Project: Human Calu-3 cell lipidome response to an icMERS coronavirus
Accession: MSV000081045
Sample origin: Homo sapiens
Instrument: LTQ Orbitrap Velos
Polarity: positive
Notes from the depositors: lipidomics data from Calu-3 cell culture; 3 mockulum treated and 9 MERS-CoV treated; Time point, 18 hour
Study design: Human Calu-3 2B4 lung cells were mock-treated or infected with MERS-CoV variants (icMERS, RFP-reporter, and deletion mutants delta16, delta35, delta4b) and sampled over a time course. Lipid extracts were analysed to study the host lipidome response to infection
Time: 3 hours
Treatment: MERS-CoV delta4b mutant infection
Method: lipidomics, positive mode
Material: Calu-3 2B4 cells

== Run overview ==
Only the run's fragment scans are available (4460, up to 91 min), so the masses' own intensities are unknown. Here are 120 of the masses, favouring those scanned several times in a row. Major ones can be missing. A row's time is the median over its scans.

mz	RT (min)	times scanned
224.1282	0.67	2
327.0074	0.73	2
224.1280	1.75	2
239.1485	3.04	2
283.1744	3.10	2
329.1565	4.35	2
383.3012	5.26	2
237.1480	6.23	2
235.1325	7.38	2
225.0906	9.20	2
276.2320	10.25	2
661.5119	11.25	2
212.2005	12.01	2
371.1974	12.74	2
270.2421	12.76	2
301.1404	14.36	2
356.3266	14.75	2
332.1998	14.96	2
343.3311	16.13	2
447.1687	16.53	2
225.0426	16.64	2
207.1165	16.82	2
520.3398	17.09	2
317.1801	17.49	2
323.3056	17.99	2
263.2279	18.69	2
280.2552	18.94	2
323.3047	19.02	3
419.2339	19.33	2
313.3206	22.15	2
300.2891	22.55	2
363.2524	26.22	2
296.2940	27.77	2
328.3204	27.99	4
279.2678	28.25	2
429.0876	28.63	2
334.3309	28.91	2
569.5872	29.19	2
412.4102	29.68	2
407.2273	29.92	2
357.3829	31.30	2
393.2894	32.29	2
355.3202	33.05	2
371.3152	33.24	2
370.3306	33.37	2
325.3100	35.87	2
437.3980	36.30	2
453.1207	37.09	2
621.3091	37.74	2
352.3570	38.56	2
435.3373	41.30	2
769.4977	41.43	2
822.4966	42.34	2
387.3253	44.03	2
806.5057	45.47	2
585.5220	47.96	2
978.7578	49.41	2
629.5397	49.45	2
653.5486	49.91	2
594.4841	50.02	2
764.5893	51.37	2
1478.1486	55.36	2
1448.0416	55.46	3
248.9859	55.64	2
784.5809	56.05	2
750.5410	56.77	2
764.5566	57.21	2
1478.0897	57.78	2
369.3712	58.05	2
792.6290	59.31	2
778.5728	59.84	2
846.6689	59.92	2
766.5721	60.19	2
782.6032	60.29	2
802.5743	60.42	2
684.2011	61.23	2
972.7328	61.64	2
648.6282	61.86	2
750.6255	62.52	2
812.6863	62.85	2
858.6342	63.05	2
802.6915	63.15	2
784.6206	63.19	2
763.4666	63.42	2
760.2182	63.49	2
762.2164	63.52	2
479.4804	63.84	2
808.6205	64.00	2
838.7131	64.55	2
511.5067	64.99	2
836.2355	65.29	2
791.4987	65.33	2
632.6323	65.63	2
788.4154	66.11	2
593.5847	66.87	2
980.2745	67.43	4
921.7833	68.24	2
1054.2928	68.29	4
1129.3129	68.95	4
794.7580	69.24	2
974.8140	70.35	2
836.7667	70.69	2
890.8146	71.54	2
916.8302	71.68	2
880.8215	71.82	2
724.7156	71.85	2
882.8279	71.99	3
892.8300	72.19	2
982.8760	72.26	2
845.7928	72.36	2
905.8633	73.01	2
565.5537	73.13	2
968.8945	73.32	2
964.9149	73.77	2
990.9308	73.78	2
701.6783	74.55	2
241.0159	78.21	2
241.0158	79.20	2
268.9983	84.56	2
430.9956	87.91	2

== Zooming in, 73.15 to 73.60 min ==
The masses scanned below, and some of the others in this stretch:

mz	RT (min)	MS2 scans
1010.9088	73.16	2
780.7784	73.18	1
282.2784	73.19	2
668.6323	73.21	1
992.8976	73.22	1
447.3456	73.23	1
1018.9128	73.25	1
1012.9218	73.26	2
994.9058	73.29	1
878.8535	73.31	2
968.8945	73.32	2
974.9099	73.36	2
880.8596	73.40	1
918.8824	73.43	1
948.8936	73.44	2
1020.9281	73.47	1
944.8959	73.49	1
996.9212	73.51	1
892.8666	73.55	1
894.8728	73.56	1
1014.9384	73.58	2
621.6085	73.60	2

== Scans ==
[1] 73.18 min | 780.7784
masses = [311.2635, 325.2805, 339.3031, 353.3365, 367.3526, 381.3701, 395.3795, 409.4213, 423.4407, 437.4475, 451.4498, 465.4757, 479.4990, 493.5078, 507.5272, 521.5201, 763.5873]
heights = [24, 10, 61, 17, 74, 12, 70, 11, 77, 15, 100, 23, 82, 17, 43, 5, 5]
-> Best ion formula, uncertain: C50H102NO4+. A better scan would help confirm this.

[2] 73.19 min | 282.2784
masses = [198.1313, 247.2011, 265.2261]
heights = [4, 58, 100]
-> Ion formula C18H36NO+; adduct and structure open. A better scan would help confirm this. Much of the strong signal is not assigned to this ion.

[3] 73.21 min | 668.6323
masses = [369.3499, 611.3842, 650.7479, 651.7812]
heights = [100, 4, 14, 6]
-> Lipid: CE 18:1 (C45H78O2, [M+NH4]+).
Peaks:
- 369.3499: C27H45+

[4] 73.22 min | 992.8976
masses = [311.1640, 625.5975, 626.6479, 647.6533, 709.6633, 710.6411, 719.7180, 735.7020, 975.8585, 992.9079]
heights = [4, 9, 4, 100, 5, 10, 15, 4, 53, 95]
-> Best ion formula, uncertain: C65H118NO5+. A better scan would help confirm this.

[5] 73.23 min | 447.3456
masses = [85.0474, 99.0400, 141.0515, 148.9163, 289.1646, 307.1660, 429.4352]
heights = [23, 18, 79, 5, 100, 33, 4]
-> Best ion formula, uncertain: C28H47O4+. A better scan would help confirm this. Much of the strong signal is not assigned to this ion.

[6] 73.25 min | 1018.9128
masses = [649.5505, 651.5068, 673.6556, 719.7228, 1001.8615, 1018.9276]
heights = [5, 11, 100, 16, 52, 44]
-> Best ion formula, uncertain: C67H120NO5+. A better scan would help confirm this.

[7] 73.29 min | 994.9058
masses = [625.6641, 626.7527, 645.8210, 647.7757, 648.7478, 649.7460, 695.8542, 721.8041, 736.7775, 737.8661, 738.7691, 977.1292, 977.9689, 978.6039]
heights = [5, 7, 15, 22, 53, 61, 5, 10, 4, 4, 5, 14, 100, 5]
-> Best ion formula, uncertain: C65H118NO5+. What was isolated is the M+2 isotope of that ion.

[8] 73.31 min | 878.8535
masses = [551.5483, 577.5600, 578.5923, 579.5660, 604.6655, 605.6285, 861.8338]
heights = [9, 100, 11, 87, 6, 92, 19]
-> Best ion formula, uncertain: C56H112NO5+. A better scan would help confirm this.

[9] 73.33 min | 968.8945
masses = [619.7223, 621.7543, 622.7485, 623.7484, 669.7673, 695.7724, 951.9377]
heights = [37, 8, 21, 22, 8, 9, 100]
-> Best ion formula, uncertain: C63H118NO5+. A better scan would help confirm this. Much of the strong signal is not assigned to this ion.

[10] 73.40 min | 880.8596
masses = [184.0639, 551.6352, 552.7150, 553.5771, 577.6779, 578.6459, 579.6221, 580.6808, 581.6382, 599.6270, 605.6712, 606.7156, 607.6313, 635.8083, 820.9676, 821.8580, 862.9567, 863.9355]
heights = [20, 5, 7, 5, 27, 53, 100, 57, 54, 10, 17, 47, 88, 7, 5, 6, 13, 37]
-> Best ion formula, uncertain: C56H112NO5+. What was isolated is the M+2 isotope of that ion.

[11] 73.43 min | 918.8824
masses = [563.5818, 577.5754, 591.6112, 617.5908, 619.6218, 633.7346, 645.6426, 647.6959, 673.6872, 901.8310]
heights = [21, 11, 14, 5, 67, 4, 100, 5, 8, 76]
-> Best ion formula, uncertain: C59H116NO5+. A better scan would help confirm this.

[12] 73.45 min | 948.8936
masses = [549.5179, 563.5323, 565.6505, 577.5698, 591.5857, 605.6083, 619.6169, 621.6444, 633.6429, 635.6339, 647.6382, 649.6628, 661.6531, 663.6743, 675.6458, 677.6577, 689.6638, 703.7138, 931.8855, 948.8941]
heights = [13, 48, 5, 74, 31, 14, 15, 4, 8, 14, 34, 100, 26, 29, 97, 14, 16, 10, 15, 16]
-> Best ion formula, uncertain: C60H118NO6+.

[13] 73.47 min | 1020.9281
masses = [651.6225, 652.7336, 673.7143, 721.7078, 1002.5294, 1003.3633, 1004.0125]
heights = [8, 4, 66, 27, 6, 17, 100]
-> Best ion formula, uncertain: C67H122NO5+. A better scan would help confirm this.

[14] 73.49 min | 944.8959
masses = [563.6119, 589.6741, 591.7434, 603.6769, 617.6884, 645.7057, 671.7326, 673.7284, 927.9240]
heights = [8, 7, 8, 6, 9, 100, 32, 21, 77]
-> Best ion formula, uncertain: C61H118NO5+. A better scan would help confirm this.

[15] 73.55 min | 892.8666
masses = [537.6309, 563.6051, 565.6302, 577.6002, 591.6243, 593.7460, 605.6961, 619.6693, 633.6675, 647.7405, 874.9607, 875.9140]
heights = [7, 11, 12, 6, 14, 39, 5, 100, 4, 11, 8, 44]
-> Best ion formula, uncertain: C57H114NO5+.

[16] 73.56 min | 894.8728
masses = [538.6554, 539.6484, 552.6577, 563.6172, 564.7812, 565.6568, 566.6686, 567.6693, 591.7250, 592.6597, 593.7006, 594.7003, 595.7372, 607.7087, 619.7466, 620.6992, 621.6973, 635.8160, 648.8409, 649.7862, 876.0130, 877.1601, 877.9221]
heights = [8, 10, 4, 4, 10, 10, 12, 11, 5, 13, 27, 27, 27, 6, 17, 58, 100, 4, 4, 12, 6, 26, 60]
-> Best ion formula, uncertain: C57H114NO5+. What was isolated is the M+2 isotope of that ion.

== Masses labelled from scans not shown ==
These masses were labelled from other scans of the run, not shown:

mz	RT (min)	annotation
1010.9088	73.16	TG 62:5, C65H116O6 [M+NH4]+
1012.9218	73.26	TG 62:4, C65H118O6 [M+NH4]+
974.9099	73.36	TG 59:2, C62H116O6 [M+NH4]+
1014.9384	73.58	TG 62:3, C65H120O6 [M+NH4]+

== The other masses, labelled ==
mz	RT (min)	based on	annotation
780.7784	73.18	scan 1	tentatively C50H102NO4+
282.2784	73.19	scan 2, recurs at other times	probably C18H36NO+ (the spectrum may be mixed) (perhaps background, or a peak's tail)
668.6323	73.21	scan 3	CE 18:1, C45H78O2 [M+NH4]+
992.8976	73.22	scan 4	tentatively C65H118NO5+
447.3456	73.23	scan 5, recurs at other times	tentatively C28H47O4+ (the spectrum may be mixed) (perhaps background, or a peak's tail)
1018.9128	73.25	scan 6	tentatively C67H120NO5+
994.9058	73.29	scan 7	perhaps an isotope peak of C65H118NO5+
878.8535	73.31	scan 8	tentatively C56H112NO5+
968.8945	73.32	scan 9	tentatively C63H118NO5+ (the spectrum may be mixed)
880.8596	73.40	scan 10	perhaps an isotope peak of C56H112NO5+
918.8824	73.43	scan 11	tentatively C59H116NO5+
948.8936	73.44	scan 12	tentatively C60H118NO6+
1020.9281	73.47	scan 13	tentatively C67H122NO5+
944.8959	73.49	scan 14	tentatively C61H118NO5+
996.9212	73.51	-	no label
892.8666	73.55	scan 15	tentatively C57H114NO5+
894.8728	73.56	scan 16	perhaps an isotope peak of C57H114NO5+
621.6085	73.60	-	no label